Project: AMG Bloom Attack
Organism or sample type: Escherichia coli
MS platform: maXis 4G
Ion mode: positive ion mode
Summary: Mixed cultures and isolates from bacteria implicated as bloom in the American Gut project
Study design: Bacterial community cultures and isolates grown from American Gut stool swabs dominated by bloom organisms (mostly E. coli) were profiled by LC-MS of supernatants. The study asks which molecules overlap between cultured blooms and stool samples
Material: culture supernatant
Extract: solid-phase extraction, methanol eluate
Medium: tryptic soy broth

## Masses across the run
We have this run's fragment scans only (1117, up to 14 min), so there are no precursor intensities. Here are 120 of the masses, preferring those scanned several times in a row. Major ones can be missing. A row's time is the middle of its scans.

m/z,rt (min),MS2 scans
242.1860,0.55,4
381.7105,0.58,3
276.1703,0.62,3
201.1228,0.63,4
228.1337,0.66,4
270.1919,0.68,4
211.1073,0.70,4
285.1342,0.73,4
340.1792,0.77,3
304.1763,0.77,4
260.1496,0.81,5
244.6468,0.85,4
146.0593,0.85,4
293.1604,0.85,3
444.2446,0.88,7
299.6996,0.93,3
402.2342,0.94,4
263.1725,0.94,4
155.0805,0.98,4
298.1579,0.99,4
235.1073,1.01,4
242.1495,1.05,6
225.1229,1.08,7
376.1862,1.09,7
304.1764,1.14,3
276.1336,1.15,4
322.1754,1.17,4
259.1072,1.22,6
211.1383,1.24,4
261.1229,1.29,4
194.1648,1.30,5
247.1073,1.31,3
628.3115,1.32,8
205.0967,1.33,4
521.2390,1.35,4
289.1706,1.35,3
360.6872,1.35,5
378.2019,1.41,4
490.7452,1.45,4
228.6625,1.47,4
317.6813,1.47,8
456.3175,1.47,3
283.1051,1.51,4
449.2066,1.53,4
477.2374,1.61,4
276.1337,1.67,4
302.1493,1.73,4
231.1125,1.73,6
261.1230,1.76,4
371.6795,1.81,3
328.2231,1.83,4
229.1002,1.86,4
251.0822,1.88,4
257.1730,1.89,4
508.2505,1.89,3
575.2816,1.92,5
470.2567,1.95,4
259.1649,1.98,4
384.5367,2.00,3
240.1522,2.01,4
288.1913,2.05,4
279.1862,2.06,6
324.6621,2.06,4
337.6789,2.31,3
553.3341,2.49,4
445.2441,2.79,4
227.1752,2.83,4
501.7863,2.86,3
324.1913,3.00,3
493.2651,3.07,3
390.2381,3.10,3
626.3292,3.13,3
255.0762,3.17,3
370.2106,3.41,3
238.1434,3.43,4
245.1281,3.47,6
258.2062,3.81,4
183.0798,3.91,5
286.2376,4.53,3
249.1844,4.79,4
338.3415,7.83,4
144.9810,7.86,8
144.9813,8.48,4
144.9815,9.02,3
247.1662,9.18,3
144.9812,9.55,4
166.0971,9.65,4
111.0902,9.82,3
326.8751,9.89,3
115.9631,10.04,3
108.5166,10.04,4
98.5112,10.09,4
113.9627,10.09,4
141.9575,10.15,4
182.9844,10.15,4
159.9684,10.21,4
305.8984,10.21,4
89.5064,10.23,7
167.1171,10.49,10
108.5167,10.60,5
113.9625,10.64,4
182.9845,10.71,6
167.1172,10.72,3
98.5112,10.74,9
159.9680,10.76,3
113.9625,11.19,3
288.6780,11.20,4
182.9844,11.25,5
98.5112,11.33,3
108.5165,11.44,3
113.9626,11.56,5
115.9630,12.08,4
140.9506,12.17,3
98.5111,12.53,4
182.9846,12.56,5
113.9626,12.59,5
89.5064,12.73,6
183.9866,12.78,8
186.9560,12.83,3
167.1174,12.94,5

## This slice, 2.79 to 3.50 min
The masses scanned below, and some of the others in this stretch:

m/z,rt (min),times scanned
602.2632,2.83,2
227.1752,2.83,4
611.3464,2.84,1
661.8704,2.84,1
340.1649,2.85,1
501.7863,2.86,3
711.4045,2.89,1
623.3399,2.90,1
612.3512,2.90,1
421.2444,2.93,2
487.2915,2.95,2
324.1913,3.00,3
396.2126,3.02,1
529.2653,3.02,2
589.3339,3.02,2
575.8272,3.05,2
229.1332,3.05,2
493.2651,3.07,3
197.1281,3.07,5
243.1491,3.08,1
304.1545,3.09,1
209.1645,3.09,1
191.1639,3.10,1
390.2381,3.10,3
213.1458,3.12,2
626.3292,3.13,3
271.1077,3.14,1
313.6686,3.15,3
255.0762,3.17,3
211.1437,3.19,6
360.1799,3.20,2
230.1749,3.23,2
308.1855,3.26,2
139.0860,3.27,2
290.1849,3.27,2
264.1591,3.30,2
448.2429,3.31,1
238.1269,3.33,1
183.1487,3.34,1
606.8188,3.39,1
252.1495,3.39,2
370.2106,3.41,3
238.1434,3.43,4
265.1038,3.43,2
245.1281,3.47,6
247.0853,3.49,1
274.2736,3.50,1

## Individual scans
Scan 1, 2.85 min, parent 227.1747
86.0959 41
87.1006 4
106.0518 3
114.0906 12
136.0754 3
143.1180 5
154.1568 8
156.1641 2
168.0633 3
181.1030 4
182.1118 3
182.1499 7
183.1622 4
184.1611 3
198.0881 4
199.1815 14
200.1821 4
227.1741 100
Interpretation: C12H23N2O2+; most likely C12H22N2O2 as [M+H]+. No structure assigned. Confidence 0.91. Class: Carboxylic acids and derivatives. This scan alone may not settle the call.
Peak formulas, by exact mass: m/z 86.0959 C5H12N+; m/z 114.0906 C6H12NO+; m/z 143.1180 C7H15N2O+ (C5H8O lost); m/z 199.1815 C11H23N2O+ (CO lost); m/z 227.1741 precursor
Possible structures for C12H22N2O2 [M+H]+ (probability): Cyclo(L-leucyl-leucyl), CC(C)CC1NC(=O)C(CC(C)C)NC1=O (30%); Cyclo-(Leu-Ile), CCC(C)C1N=C(O)C(CC(C)C)N=C1O (9%); cyclo(L-isoleucyl-isoleucyl), CCC(C)C1NC(=O)C(C(C)CC)NC1=O (5%); none of these (56%)

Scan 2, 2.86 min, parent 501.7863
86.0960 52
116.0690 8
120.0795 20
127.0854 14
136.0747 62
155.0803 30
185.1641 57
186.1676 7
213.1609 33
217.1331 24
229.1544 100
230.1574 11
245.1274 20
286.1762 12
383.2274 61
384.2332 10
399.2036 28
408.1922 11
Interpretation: Small ions: 116.0690 C5H10NO2+, 86.0960 C5H12N+. Often a marker: 86.0960 (leucine or isoleucine immonium); isomers are possible.

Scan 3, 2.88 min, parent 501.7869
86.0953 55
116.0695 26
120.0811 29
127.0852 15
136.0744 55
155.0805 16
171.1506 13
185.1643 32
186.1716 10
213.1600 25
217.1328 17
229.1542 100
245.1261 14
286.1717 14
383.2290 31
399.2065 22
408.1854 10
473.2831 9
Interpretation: Small ions: 171.1506 C9H19N2O+, 120.0811 C8H10N+, 116.0695 C5H10NO2+, 86.0953 C5H12N+. Often a marker: 120.0811 (phenylalanine immonium), 86.0953 (leucine or isoleucine immonium); isomers are possible.

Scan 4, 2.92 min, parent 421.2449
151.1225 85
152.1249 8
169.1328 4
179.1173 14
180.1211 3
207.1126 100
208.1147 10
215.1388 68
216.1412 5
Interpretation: C21H33N4O5+; most likely C21H32N4O5 as [M+H]+. No structure assigned. Confidence 0.84. Class: Carboxylic acids and derivatives.
Peak formulas, by exact mass: m/z 151.1225 C9H15N2+; m/z 179.1173 C10H15N2O+; m/z 207.1126 C11H15N2O2+; m/z 215.1388 C10H19N2O3+

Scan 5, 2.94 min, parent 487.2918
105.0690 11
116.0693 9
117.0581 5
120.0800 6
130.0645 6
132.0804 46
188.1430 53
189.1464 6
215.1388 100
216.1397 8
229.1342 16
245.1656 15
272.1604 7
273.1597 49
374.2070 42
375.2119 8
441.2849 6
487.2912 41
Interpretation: C26H39N4O5+; most likely C26H38N4O5 as [M+H]+. No structure assigned. Confidence 0.76.
Peak formulas, by exact mass: m/z 105.0690 C8H9+; m/z 116.0693 C5H10NO2+; m/z 120.0800 C8H10N+; m/z 130.0645 C9H8N+; m/z 132.0804 C9H10N+; m/z 188.1430 C13H18N+; m/z 215.1388 C10H19N2O3+; m/z 229.1342 C14H17N2O+; m/z 245.1656 C15H21N2O+; m/z 272.1604 C12H22N3O4+; m/z 273.1597 C16H21N2O2+; m/z 441.2849 C25H37N4O3+ (CH2O2 lost); m/z 487.2912 precursor

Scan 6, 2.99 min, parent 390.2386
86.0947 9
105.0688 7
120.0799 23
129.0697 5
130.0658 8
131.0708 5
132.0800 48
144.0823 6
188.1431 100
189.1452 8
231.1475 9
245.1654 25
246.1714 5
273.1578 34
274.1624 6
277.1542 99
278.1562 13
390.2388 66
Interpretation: Best ion formula, uncertain: C21H32N3O4+. Confidence 0.78.
Peak formulas, by exact mass: m/z 86.0947 C5H12N+; m/z 105.0688 C8H9+; m/z 120.0799 C8H10N+; m/z 129.0697 C10H9+; m/z 130.0658 C9H8N+; m/z 131.0708 C6H11O3+; m/z 132.0800 C9H10N+; m/z 188.1431 C13H18N+; m/z 231.1475 C14H19N2O+; m/z 245.1654 C15H21N2O+; m/z 273.1578 C16H21N2O2+; m/z 277.1542 C15H21N2O3+; m/z 390.2388 precursor

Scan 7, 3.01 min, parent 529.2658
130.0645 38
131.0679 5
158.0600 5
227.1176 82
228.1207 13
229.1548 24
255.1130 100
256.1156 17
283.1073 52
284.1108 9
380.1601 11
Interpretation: Best ion formula, uncertain: C27H37N4O7+. This ion alone may not settle the call. Confidence 0.85.
Peak formulas, by exact mass: m/z 130.0645 C9H8N+; m/z 158.0600 C10H8NO+; m/z 227.1176 C14H15N2O+; m/z 229.1548 C11H21N2O3+; m/z 255.1130 C15H15N2O2+; m/z 283.1073 C16H15N2O3+

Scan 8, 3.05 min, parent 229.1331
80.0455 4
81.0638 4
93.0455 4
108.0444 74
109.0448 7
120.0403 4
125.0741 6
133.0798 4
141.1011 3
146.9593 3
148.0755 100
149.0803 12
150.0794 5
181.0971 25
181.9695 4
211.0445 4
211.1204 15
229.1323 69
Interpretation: C14H17N2O+; most likely C14H16N2O as [M+H]+. No structure assigned. This scan alone may not settle the call. Confidence 0.71.
Peak formulas, by exact mass: m/z 93.0455 C5H5N2+; m/z 108.0444 C6H6NO+; m/z 148.0755 C9H10NO+ (C5H7N lost); m/z 211.1204 C14H15N2+ (H2O lost); m/z 229.1323 precursor

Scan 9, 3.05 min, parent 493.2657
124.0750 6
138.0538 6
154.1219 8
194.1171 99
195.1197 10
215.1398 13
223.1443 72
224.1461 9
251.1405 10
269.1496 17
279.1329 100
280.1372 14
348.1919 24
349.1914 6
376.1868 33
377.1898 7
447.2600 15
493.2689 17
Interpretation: C24H37N4O7+; most likely C24H36N4O7 as [M+H]+. No structure assigned. Confidence 0.87.
Peak formulas, by exact mass: m/z 124.0750 C7H10NO+; m/z 138.0538 C7H8NO2+; m/z 154.1219 C9H16NO+; m/z 194.1171 C11H16NO2+; m/z 215.1398 C10H19N2O3+; m/z 223.1443 C12H19N2O2+; m/z 269.1496 C13H21N2O4+; m/z 279.1329 C14H19N2O4+; m/z 349.1914 C22H25N2O2+; m/z 376.1868 C19H26N3O5+; m/z 447.2600 C23H35N4O5+ (CH2O2 lost); m/z 493.2689 precursor

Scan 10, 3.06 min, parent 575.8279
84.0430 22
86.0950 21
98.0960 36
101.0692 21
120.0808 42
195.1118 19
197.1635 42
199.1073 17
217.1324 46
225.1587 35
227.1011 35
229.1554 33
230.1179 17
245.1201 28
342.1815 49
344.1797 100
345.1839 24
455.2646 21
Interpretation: Small ions: 120.0808 C8H10N+, 101.0692 C4H9N2O+, 98.0960 C6H12N+, 86.0950 C5H12N+. Often a marker: 120.0808 (phenylalanine immonium), 86.0950 (leucine or isoleucine immonium); isomers are possible.

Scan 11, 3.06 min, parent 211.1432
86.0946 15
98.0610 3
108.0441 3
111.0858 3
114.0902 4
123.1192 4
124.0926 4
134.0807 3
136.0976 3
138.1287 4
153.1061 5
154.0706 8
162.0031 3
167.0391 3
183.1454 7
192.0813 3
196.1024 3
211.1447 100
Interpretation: [M+H]+ of C11H18N2O2; a weak lead is Cyclo(proline-leucine), CC(C)CC1NC(=O)C2CCCN2C1=O or something close to it.

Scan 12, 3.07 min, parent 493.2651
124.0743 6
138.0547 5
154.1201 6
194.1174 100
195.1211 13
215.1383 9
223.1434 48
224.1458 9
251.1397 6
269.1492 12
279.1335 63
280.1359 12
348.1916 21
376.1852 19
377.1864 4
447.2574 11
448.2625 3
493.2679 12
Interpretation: C24H37N4O7+; most likely C24H36N4O7 as [M+H]+. No structure assigned. Confidence 0.87.
Peak formulas, by exact mass: m/z 124.0743 C7H10NO+; m/z 138.0547 C7H8NO2+; m/z 194.1174 C11H16NO2+; m/z 215.1383 C10H19N2O3+; m/z 223.1434 C12H19N2O2+; m/z 251.1397 C13H19N2O3+; m/z 269.1492 C13H21N2O4+; m/z 279.1335 C14H19N2O4+; m/z 376.1852 C19H26N3O5+; m/z 447.2574 C23H35N4O5+ (CH2O2 lost); m/z 493.2679 precursor

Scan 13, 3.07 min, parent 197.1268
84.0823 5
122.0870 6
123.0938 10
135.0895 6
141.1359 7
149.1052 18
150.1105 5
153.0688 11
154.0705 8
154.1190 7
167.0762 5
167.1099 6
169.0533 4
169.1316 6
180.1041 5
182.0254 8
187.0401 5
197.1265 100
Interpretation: Best ion formula, uncertain: C10H17N2O2+. This scan alone may not settle the call.

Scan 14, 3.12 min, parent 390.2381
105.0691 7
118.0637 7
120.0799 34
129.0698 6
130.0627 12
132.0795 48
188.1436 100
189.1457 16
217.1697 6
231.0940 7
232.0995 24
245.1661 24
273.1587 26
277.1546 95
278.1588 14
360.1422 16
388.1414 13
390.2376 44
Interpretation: Best ion formula, uncertain: C21H32N3O4+. Confidence 0.78.
Peak formulas, by exact mass: m/z 105.0691 C8H9+; m/z 118.0637 C8H8N+; m/z 120.0799 C8H10N+; m/z 129.0698 C10H9+; m/z 132.0795 C9H10N+; m/z 188.1436 C13H18N+; m/z 217.1697 C14H21N2+; m/z 245.1661 C15H21N2O+; m/z 273.1587 C16H21N2O2+; m/z 277.1546 C15H21N2O3+; m/z 390.2376 precursor

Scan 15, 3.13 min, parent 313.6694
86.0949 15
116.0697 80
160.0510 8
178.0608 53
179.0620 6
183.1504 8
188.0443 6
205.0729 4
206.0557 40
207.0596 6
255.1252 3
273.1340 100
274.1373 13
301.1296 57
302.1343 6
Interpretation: Small ions: 86.0949 C5H12N+.

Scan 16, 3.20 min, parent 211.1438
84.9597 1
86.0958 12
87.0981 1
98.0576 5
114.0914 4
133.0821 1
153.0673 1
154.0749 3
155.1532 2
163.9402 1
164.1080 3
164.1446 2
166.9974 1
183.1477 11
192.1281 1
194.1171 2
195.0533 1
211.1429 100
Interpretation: [M+H]+ of C11H18N2O2; a weak lead is Cyclo(proline-leucine), CC(C)CC1NC(=O)C2CCCN2C1=O or something close to it. Confidence 0.57. Class: Carboxylic acids and derivatives.
Peak formulas, by exact mass: m/z 86.0958 C5H12N+; m/z 114.0914 C6H12NO+ (C5H7NO lost); m/z 155.1532 C9H19N2+ (C2O2 lost); m/z 164.1080 C10H14NO+ (CH5NO lost); m/z 183.1477 C10H19N2O+ (CO lost); m/z 194.1171 C11H16NO2+ (NH3 lost); m/z 211.1429 precursor

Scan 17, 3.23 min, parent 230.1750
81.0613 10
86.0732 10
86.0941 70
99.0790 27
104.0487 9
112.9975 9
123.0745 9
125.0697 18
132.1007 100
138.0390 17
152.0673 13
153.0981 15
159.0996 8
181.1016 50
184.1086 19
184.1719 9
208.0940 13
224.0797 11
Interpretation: C12H24NO3+; most likely C12H23NO3 as [M+H]+. No structure assigned. Much of the strong signal is not assigned to this ion.

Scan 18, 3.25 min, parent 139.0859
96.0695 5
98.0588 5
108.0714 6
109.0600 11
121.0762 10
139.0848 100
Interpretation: Best ion formula, uncertain: C7H11N2O+. Confidence 0.79.
Peak formulas, by exact mass: m/z 98.0588 C5H8NO+ (C2H3N lost); m/z 121.0762 C7H9N2+ (H2O lost); m/z 139.0848 precursor

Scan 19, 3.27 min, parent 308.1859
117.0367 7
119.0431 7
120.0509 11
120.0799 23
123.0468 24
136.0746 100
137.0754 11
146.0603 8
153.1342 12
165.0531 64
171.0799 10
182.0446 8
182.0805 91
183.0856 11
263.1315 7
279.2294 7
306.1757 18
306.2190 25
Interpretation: [M+H]+ of C17H25NO4; probably Tyr-C8:0, CCCCCCCC(=O)NC(Cc1ccc(O)cc1)C(=O)O or a near isomer. Confidence 0.75. Class: Carboxylic acids and derivatives.
Peak formulas, by exact mass: m/z 120.0799 C8H10N+; m/z 136.0746 C8H10NO+; m/z 146.0603 C9H8NO+; m/z 165.0531 C9H9O3+; m/z 182.0446 C8H8NO4+; m/z 182.0805 C9H12NO3+
Possible structures for C17H25NO4 [M+H]+ (probability): Tyr-C8:0, CCCCCCCC(=O)NC(Cc1ccc(O)cc1)C(=O)O (43%); none of these (57%)

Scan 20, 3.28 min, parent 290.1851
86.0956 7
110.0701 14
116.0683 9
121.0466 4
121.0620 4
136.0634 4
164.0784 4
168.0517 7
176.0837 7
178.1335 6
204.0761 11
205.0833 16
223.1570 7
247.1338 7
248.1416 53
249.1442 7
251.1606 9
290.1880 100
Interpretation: Ion formula C16H24N3O2+; adduct and structure open.

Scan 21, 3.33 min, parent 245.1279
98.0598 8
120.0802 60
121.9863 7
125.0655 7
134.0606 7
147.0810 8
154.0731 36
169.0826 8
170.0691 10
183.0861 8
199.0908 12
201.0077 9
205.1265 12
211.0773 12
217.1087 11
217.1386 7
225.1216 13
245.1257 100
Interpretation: [M+H]+ of C14H16N2O2; a weak lead is cyclo(L-Phe-D-Pro), O=C1NC(Cc2ccccc2)C(=O)N2CCCC12 or something close to it. Confidence 0.57. Class: Carboxylic acids and derivatives.
Peak formulas, by exact mass: m/z 98.0598 C5H8NO+; m/z 120.0802 C8H10N+; m/z 134.0606 C8H8NO+; m/z 147.0810 C10H11O+ (C4H6N2O lost); m/z 245.1257 precursor

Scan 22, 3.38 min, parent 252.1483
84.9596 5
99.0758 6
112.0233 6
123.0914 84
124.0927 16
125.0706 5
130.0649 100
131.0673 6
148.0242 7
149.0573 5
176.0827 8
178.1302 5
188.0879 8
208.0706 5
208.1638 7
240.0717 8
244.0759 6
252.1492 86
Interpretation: C16H18N3+; most likely C16H17N3 as [M+H]+. No structure assigned. Confidence 0.90. Class: Indoles and derivatives. This scan alone may not settle the call.
Peak formulas, by exact mass: m/z 123.0914 C7H11N2+; m/z 130.0649 C9H8N+; m/z 252.1492 precursor

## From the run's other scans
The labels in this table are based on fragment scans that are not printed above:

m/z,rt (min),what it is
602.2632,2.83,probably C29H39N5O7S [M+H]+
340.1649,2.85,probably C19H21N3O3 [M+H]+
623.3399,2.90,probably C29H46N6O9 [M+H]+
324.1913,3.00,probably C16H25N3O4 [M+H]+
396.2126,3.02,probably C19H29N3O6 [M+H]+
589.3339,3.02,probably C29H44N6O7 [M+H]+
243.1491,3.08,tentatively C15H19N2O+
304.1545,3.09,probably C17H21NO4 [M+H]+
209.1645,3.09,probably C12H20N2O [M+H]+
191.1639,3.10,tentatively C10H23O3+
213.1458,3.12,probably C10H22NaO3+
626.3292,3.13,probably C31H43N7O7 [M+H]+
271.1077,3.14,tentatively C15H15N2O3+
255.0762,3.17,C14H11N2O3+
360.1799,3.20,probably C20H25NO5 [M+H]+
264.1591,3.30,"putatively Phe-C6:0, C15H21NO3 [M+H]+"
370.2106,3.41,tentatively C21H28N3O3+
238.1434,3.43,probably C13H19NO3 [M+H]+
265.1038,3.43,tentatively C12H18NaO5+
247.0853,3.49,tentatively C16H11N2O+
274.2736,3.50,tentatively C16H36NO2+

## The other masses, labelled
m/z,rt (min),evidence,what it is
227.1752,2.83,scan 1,probably C12H22N2O2 [M+H]+
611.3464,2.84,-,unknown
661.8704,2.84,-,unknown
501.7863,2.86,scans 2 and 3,unknown
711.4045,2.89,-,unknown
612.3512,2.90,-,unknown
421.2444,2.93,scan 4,probably C21H32N4O5 [M+H]+
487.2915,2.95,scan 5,probably C26H38N4O5 [M+H]+
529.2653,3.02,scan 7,tentatively C27H37N4O7+
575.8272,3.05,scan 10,unknown
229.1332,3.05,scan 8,probably C14H16N2O [M+H]+
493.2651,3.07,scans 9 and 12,probably C24H36N4O7 [M+H]+
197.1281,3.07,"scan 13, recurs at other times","tentatively C10H17N2O2+ (perhaps background, or a peak's tail)"
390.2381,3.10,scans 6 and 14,tentatively C21H32N3O4+
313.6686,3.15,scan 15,unknown
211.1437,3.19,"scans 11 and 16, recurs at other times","tentatively Cyclo(proline-leucine) or an isomer, C11H18N2O2 [M+H]+ (perhaps background, or a peak's tail)"
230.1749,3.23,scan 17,probably C12H23NO3 [M+H]+ (the spectrum may be mixed)
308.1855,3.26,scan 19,"likely Tyr-C8:0 or an isomer, C17H25NO4 [M+H]+"
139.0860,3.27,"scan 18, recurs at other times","tentatively C7H11N2O+ (perhaps background, or a peak's tail)"
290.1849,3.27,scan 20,probably C16H24N3O2+
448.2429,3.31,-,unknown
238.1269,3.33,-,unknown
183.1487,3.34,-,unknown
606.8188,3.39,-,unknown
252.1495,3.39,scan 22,probably C16H17N3 [M+H]+
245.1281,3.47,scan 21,"tentatively cyclo(L-Phe-D-Pro) or an isomer, C14H16N2O2 [M+H]+"